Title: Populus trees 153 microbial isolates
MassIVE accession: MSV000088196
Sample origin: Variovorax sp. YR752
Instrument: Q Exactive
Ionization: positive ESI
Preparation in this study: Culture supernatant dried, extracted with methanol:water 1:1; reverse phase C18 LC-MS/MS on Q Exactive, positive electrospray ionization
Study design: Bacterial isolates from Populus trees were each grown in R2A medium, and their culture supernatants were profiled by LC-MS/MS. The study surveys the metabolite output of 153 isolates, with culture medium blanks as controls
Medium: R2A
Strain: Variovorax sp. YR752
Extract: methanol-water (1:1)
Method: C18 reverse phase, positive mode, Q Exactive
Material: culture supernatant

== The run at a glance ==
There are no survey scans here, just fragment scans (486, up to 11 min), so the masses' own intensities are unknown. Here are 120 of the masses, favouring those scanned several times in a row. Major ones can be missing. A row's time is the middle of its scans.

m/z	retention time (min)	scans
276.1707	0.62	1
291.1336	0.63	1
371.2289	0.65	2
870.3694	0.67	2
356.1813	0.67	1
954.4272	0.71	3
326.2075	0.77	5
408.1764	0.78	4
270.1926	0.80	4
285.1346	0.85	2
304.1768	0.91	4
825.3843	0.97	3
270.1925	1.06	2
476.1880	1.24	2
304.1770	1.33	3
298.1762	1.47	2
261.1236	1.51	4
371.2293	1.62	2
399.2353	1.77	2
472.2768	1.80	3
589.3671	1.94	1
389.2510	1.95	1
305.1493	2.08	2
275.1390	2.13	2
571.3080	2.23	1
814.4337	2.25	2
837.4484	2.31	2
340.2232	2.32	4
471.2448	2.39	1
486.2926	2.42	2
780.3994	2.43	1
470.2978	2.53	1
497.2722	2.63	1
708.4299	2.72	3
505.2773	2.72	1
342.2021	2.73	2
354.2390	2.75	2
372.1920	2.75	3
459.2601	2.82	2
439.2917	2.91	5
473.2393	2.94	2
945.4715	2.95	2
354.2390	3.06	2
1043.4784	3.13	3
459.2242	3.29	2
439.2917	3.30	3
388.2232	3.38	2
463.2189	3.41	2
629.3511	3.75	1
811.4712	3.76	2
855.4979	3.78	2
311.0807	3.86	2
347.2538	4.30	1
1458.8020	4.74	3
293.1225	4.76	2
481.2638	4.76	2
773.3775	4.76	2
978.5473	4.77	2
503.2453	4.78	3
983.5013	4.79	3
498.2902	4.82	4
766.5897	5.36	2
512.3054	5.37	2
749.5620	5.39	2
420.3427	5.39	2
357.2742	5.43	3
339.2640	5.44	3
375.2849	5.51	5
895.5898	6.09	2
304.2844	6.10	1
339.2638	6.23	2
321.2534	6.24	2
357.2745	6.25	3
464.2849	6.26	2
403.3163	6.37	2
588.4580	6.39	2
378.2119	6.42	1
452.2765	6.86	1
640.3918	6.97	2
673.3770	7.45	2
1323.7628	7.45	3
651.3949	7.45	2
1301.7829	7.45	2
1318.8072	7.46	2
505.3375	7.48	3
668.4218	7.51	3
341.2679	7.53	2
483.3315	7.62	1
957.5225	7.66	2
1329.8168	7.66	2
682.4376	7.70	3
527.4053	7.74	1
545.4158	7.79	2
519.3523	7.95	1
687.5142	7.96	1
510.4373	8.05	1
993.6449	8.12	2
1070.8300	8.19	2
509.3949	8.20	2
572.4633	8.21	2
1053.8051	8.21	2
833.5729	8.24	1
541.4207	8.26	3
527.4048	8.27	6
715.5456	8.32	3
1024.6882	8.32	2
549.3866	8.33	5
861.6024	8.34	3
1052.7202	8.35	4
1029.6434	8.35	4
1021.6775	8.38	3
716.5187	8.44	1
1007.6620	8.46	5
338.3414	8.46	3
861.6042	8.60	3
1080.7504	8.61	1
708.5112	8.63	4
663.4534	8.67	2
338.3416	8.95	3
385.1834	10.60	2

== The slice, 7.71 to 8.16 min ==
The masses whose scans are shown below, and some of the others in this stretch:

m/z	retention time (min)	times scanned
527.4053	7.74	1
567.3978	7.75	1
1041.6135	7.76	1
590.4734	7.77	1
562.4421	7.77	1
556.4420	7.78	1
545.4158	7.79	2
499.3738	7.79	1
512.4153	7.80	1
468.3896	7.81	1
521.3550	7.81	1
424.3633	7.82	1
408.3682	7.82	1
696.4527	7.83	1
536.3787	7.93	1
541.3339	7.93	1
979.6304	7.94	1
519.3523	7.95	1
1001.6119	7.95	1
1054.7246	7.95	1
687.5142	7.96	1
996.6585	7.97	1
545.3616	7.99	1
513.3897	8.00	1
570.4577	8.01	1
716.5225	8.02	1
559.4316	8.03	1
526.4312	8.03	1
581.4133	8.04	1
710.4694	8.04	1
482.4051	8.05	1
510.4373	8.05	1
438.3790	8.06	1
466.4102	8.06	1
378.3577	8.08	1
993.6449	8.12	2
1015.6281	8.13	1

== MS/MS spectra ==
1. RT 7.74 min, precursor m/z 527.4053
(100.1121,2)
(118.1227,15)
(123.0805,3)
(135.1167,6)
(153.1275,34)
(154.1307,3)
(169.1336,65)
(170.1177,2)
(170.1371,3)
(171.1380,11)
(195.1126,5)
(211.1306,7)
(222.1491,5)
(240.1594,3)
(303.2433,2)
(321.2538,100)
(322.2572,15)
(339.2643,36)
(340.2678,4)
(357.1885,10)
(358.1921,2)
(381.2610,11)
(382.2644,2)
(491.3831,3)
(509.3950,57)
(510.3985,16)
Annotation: Likely formula C29H54N2O6 ([M+H]+, ion C29H55N2O6+). (p = 0.84).
Peaks: m/z 509.3950 C29H53N2O5+ loss of H2O; m/z 339.2643 C19H35N2O3+ loss of C10H20O3; m/z 321.2538 C19H33N2O2+; m/z 222.1491 C13H20NO2+; m/z 195.1126 C10H15N2O2+; m/z 171.1380 C10H19O2+; m/z 169.1336 C9H17N2O+; m/z 153.1275 C10H17O+; m/z 135.1167 C10H15+; m/z 118.1227 C6H16NO+

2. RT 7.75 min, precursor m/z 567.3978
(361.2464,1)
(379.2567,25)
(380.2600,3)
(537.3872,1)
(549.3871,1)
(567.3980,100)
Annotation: Tentative composition C29H56N2NaO7+. (p = 0.57).
Chance of each structure for C29H56N2O7 [M+Na]+: 0.14 CC(C)CCCCC(O)CC(=O)OC(CCCCC(C)C)CC(=O)NC(CO)C(=O)NC(CO)CC(C)C (in silico); 0.86 none of these
Peaks: m/z 567.3980 C29H56N2NaO7+ (precursor); m/z 549.3871 C29H54N2NaO6+ loss of H2O; m/z 379.2567 C19H36N2NaO4+ loss of C10H20O3

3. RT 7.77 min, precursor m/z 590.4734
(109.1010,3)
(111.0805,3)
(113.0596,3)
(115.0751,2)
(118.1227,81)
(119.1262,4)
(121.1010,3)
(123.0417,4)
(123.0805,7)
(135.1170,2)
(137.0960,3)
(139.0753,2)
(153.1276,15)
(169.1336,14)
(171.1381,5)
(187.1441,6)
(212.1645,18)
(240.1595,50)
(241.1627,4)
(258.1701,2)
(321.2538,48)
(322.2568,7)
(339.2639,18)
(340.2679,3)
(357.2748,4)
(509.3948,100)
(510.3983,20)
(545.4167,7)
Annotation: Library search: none. Formula: undetermined. Fragments with one fitting formula: 171.1381 C10H19O2+, 169.1336 C9H17N2O+, 153.1276 C10H17O+, 123.0805 C8H11O+, 118.1227 C6H16NO+.

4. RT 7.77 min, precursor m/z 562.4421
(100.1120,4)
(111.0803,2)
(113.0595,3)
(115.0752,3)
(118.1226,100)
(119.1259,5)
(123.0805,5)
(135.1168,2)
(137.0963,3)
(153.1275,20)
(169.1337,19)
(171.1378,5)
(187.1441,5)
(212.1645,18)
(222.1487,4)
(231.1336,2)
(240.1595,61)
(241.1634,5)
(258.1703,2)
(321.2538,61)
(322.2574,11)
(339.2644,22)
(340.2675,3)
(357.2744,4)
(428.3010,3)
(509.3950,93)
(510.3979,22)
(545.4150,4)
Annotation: Tentative composition C29H60N3O7+. Another ion of the same compound would help confirm this. (p = 0.88).
Peaks: m/z 509.3950 C29H53N2O5+ loss of 2 H2O + NH3; m/z 357.2744 C19H37N2O4+; m/z 240.1595 C13H22NO3+; m/z 212.1645 C12H22NO2+; m/z 187.1441 C9H19N2O2+; m/z 169.1337 C9H17N2O+; m/z 153.1275 C10H17O+; m/z 123.0805 C8H11O+; m/z 118.1226 C6H16NO+

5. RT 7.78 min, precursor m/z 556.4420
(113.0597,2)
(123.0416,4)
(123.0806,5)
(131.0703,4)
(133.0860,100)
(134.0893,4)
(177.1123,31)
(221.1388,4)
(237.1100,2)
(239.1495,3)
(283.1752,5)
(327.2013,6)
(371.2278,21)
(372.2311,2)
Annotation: [M+NH4]+ of C28H58O9; a weak lead is Octaethylene glycol monododecyl ether, CCCCCCCCCCCCOCCOCCOCCOCCOCCOCCOCCOCCO or something close to it. (p = 0.67).
Peaks: m/z 371.2278 C16H35O9+ loss of C12H27N; m/z 327.2013 C14H31O8+; m/z 283.1752 C12H27O7+; m/z 177.1123 C8H17O4+; m/z 133.0860 C6H13O3+; m/z 131.0703 C6H11O3+; m/z 123.0806 C8H11O+

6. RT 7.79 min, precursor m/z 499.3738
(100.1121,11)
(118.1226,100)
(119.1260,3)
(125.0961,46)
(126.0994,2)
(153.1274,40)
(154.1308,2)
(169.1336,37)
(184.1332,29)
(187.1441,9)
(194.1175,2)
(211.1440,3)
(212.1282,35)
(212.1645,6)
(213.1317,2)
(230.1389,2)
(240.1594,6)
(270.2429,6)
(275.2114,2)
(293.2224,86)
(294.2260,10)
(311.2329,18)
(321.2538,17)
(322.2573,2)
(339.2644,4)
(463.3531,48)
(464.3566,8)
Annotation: Likely formula C27H50N2O6 ([M+H]+, ion C27H51N2O6+). (p = 0.90).
Peaks: m/z 463.3531 C27H47N2O4+ loss of 2 H2O; m/z 339.2644 C19H35N2O3+ loss of C8H16O3; m/z 321.2538 C19H33N2O2+ loss of C8H18O4; m/z 311.2329 C17H31N2O3+ loss of C10H20O3; m/z 293.2224 C17H29N2O2+; m/z 270.2429 C16H32NO2+; m/z 240.1594 C13H22NO3+; m/z 212.1645 C12H22NO2+; m/z 212.1282 C11H18NO3+; m/z 187.1441 C9H19N2O2+; m/z 184.1332 C10H18NO2+; m/z 169.1336 C9H17N2O+; m/z 153.1274 C10H17O+; m/z 125.0961 C8H13O+; m/z 118.1226 C6H16NO+; m/z 100.1121 C6H14N+

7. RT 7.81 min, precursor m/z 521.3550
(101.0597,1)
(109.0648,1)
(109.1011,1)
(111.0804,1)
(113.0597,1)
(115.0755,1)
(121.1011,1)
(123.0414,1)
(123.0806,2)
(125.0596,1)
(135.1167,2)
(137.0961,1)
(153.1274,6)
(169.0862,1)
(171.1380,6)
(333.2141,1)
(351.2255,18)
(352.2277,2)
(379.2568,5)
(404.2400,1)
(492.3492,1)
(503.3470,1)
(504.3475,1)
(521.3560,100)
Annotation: Elutes with scan 6, and the two masses fit one molecule, C27H50N2O6, as [M+H]+ there and [M+Na]+ here. That would make the ion C27H50N2NaO6+.
Peaks: m/z 521.3560 C27H50N2NaO6+ (precursor); m/z 503.3470 C27H48N2NaO5+ loss of H2O; m/z 379.2568 C19H36N2NaO4+ loss of C8H14O2; m/z 351.2255 C17H32N2NaO4+ loss of C10H18O2; m/z 333.2141 C17H30N2NaO3+ loss of C10H20O3; m/z 171.1380 C10H19O2+; m/z 169.0862 C9H13O3+; m/z 153.1274 C10H17O+; m/z 137.0961 C9H13O+; m/z 135.1167 C10H15+; m/z 123.0806 C8H11O+; m/z 123.0414 C5H8NaO2+; m/z 121.1011 C9H13+; m/z 113.0597 C6H9O2+; m/z 111.0804 C7H11O+; m/z 109.1011 C8H13+

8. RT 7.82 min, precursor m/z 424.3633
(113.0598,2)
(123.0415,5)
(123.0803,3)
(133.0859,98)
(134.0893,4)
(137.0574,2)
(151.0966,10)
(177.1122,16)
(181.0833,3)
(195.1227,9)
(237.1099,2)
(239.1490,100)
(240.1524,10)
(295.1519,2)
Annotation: Likely Laureth-5, CCCCCCCCCCCCOCCOCCOCCOCCOCCO or a close isomer (C22H46O6, [M+NH4]+). (p = 0.79). Likely class: Organooxygen compounds.
Chance of each structure for C22H46O6 [M+NH4]+: 0.44 Laureth-5, CCCCCCCCCCCCOCCOCCOCCOCCOCCO; 0.17 CCCCCCCCCCC(C)OCCOCCOCCOCCOCCO; 0.04 CCCCCCCCCC(CC)OCCOCCOCCOCCOCCO; 0.03 CCCCCCCC(CCCC)OCCOCCOCCOCCOCCO; 0.32 none of these
Peaks: m/z 239.1490 C10H23O6+ loss of C12H27N; m/z 195.1227 C8H19O5+; m/z 151.0966 C6H15O4+

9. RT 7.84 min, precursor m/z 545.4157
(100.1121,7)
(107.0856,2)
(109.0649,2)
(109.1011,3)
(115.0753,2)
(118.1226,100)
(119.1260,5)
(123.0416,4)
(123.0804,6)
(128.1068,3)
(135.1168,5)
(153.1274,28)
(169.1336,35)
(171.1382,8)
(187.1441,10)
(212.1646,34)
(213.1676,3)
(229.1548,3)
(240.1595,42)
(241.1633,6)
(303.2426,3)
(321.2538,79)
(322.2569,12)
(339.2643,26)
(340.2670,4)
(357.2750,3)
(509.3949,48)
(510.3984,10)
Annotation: Likely formula C29H56N2O7 ([M+H]+, ion C29H57N2O7+). (p = 0.97).
Peaks: m/z 509.3949 C29H53N2O5+ loss of 2 H2O; m/z 339.2643 C19H35N2O3+; m/z 240.1595 C13H22NO3+; m/z 212.1646 C12H22NO2+; m/z 187.1441 C9H19N2O2+; m/z 169.1336 C9H17N2O+; m/z 153.1274 C10H17O+; m/z 135.1168 C10H15+; m/z 123.0804 C8H11O+; m/z 118.1226 C6H16NO+; m/z 100.1121 C6H14N+

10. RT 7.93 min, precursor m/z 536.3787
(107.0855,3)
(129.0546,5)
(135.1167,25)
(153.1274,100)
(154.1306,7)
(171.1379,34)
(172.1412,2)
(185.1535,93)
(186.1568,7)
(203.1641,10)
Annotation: Likely formula C27H50O9 ([M+NH4]+, ion C27H54NO9+). (p = 1.00).
Peaks: m/z 203.1641 C11H23O3+; m/z 185.1535 C11H21O2+; m/z 171.1379 C10H19O2+; m/z 153.1274 C10H17O+; m/z 135.1167 C10H15+; m/z 129.0546 C6H9O3+

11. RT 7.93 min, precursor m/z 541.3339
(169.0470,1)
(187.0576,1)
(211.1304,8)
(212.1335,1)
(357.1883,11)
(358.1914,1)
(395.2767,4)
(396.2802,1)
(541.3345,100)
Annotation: Appears at about the same time as scan 10, and the two masses fit one molecule, C27H50O9, as [M+NH4]+ there and [M+Na]+ here. The ion is then C27H50NaO9+.
Chance of each structure for C27H50O9 [M+Na]+: 0.14 CCCCCCCCC(CC(=O)O)OC(=O)CC(CCCCCCC)OC1OC(C)C(O)C(O)C1O (in silico); 0.05 CCCCCCCC(CC(=O)OC)OC(=O)CC(CCCCCCC)OC1OC(C)C(O)C(O)C1O (in silico); 0.81 none of these
Peaks: m/z 541.3345 C27H50NaO9+ (precursor); m/z 395.2767 C21H40NaO5+ loss of C6H10O4; m/z 357.1883 C16H30NaO7+ loss of C11H20O2; m/z 211.1304 C10H20NaO3+; m/z 187.0576 C6H12NaO5+; m/z 169.0470 C6H10NaO4+

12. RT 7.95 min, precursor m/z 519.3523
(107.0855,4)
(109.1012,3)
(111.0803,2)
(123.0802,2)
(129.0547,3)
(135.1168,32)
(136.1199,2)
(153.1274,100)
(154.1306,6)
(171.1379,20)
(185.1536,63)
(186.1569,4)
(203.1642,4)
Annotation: Appears at about the same time as scan 10, and together they fit one molecule, C27H50O9, as [M+NH4]+ there and [M+H]+ here. So this ion is probably C27H51O9+.
Peaks: m/z 203.1642 C11H23O3+; m/z 185.1536 C11H21O2+; m/z 171.1379 C10H19O2+; m/z 153.1274 C10H17O+; m/z 135.1168 C10H15+; m/z 129.0547 C6H9O3+; m/z 111.0803 C7H11O+; m/z 109.1012 C8H13+; m/z 107.0855 C8H11+

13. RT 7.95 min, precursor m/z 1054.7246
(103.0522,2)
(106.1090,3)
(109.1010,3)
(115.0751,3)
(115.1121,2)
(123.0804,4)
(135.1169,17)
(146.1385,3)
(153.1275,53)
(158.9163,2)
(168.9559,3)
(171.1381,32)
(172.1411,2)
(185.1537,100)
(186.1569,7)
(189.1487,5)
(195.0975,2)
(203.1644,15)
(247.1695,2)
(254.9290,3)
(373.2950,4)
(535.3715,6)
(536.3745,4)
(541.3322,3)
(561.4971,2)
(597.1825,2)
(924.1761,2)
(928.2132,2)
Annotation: Comes out with scan 10, and the two masses fit one molecule, C27H50O9, as [M+NH4]+ there and [2M+NH4]+ here. The ion is then C54H104NO18+.
Peaks: m/z 203.1644 C11H23O3+; m/z 189.1487 C10H21O3+; m/z 185.1537 C11H21O2+; m/z 171.1381 C10H19O2+; m/z 153.1275 C10H17O+; m/z 135.1169 C10H15+

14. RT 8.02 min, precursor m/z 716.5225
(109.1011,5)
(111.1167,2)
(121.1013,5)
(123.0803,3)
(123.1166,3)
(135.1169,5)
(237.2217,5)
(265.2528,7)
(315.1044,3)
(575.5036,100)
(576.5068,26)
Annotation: PE 34:2, C39H74NO8P, [M+H]+; phosphatidylethanolamine by its class-specific fragments. Only the total of carbons and double bonds is known.
Peaks: m/z 575.5036 C37H67O4+ loss of C2H8NO4P; m/z 265.2528 C18H33O+; m/z 237.2217 C16H29O+; m/z 135.1169 C10H15+; m/z 121.1013 C9H13+; m/z 109.1011 C8H13+

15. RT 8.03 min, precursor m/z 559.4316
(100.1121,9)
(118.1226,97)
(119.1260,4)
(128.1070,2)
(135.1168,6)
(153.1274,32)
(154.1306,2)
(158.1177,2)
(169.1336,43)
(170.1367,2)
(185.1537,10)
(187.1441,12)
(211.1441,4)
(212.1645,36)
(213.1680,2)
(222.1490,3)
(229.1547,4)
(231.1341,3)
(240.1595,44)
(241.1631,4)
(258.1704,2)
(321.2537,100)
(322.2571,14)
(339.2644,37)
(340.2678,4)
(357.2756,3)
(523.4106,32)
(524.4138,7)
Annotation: Tentative composition C30H59N2O7+. Another ion of the same compound would help confirm this. (p = 0.72).
Peaks: m/z 523.4106 C30H55N2O5+ loss of 2 H2O; m/z 339.2644 C19H35N2O3+; m/z 240.1595 C13H22NO3+; m/z 229.1547 C11H21N2O3+; m/z 212.1645 C12H22NO2+; m/z 187.1441 C9H19N2O2+; m/z 185.1537 C11H21O2+; m/z 169.1336 C9H17N2O+; m/z 153.1274 C10H17O+; m/z 135.1168 C10H15+; m/z 118.1226 C6H16NO+; m/z 100.1121 C6H14N+

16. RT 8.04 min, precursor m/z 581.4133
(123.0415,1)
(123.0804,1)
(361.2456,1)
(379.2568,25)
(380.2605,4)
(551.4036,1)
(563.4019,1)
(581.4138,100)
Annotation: Tentative composition C30H58N2NaO7+. (p = 0.74).
Peaks: m/z 581.4138 C30H58N2NaO7+ (precursor); m/z 563.4019 C30H56N2NaO6+ loss of H2O; m/z 379.2568 C19H36N2NaO4+; m/z 123.0804 C8H11O+

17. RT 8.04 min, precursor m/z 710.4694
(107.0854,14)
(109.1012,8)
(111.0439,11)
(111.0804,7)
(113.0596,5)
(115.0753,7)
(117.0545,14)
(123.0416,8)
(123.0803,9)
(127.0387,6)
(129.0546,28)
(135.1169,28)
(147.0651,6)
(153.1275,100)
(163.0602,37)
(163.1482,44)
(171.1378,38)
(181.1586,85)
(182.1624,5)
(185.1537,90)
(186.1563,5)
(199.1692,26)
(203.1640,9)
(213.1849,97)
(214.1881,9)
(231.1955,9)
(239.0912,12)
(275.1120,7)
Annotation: Likely formula C35H64O13 ([M+NH4]+, ion C35H68NO13+). (p = 0.88).
Peaks: m/z 275.1120 C12H19O7+; m/z 239.0912 C12H15O5+; m/z 231.1955 C13H27O3+; m/z 213.1849 C13H25O2+; m/z 203.1640 C11H23O3+; m/z 199.1692 C12H23O2+; m/z 185.1537 C11H21O2+; m/z 181.1586 C12H21O+; m/z 171.1378 C10H19O2+; m/z 163.1482 C12H19+; m/z 163.0602 C6H11O5+; m/z 153.1275 C10H17O+; m/z 147.0651 C6H11O4+; m/z 135.1169 C10H15+; m/z 129.0546 C6H9O3+; m/z 127.0387 C6H7O3+; m/z 123.0803 C8H11O+; m/z 117.0545 C5H9O3+; m/z 115.0753 C6H11O2+; m/z 113.0596 C6H9O2+; m/z 111.0804 C7H11O+; m/z 111.0439 C6H7O2+; m/z 109.1012 C8H13+; m/z 107.0854 C8H11+

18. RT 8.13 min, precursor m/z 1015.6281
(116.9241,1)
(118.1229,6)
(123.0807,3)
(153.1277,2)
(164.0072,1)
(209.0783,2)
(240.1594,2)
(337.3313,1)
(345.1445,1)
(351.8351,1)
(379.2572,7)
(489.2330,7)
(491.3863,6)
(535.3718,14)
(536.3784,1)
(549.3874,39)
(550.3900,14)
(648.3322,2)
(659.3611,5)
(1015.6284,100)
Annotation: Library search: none. Formula: undetermined. Fragments with one fitting formula: 123.0807 C8H11O+, 118.1229 C6H16NO+.

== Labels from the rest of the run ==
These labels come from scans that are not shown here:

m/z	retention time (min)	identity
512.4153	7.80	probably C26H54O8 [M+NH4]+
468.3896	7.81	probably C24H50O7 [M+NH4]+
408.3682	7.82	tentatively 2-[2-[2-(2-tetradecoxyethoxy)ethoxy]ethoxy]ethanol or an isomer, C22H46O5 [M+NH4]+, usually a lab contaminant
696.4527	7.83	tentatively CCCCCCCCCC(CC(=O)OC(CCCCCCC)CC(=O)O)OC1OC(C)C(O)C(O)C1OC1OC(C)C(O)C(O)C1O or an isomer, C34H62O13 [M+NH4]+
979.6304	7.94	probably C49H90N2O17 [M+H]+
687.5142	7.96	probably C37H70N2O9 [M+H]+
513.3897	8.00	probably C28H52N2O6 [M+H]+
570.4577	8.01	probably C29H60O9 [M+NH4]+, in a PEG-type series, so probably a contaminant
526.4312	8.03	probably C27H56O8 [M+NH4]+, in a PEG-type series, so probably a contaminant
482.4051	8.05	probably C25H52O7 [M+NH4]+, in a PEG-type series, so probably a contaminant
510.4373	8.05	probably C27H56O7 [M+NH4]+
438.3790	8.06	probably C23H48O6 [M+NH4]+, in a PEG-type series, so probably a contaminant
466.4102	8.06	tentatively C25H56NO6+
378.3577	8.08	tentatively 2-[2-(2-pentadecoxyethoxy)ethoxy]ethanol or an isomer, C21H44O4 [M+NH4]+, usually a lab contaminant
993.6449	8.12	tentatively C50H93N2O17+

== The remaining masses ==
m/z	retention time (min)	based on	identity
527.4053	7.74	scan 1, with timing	probably [M+H-H2O]+ of the molecule that gives 545.4158 (C29H56N2O7)
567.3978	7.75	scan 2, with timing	probably [M+Na]+ of the molecule that gives 545.4158 (C29H56N2O7)
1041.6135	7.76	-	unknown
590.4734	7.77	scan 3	unknown
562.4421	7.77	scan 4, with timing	probably [M+NH4]+ of the molecule that gives 545.4158 (C29H56N2O7)
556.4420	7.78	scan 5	tentatively Octaethylene glycol monododecyl ether or an isomer, C28H58O9 [M+NH4]+, usually a lab contaminant
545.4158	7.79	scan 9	probably C29H56N2O7 [M+H]+
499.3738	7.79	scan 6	probably C27H50N2O6 [M+H]+
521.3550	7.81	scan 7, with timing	probably [M+Na]+ of the molecule that gives 499.3738 (C27H50N2O6)
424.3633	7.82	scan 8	likely Laureth-5 or an isomer, C22H46O6 [M+NH4]+, usually a lab contaminant
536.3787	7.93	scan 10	probably C27H50O9 [M+NH4]+
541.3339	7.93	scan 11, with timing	probably [M+Na]+ of the molecule that gives 536.3787 (C27H50O9)
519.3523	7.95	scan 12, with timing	probably [M+H]+ of the molecule that gives 536.3787 (C27H50O9)
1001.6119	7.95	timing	probably [M+Na]+ of the molecule that gives 979.6304 (C49H90N2O17)
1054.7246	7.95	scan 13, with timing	probably [2M+NH4]+ of the molecule that gives 536.3787 (C27H50O9)
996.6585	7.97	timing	probably [M+NH4]+ of the molecule that gives 979.6304 (C49H90N2O17)
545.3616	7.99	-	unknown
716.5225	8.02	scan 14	PE 34:2, C39H74NO8P [M+H]+
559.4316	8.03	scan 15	tentatively C30H59N2O7+
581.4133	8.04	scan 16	tentatively C30H58N2NaO7+
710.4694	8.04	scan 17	probably C35H64O13 [M+NH4]+
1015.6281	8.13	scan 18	unknown

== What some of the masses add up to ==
- At 7.79 min, 4 masses probably come from one molecule, C29H56N2O7: 545.4158 [M+H]+, 567.3978 [M+Na]+, 562.4421 [M+NH4]+ and 527.4053 [M+H-H2O]+.
- At 7.79 min, 2 masses probably come from one molecule, C27H50N2O6: 499.3738 [M+H]+ and 521.3550 [M+Na]+.
- At 7.93 min, 4 masses probably come from one molecule, C27H50O9: 536.3787 [M+NH4]+, 519.3523 [M+H]+, 541.3339 [M+Na]+ and 1054.7246 [2M+NH4]+.
- At 7.94 min, 3 masses probably come from one molecule, C49H90N2O17: 979.6304 [M+H]+, 1001.6119 [M+Na]+ and 996.6585 [M+NH4]+.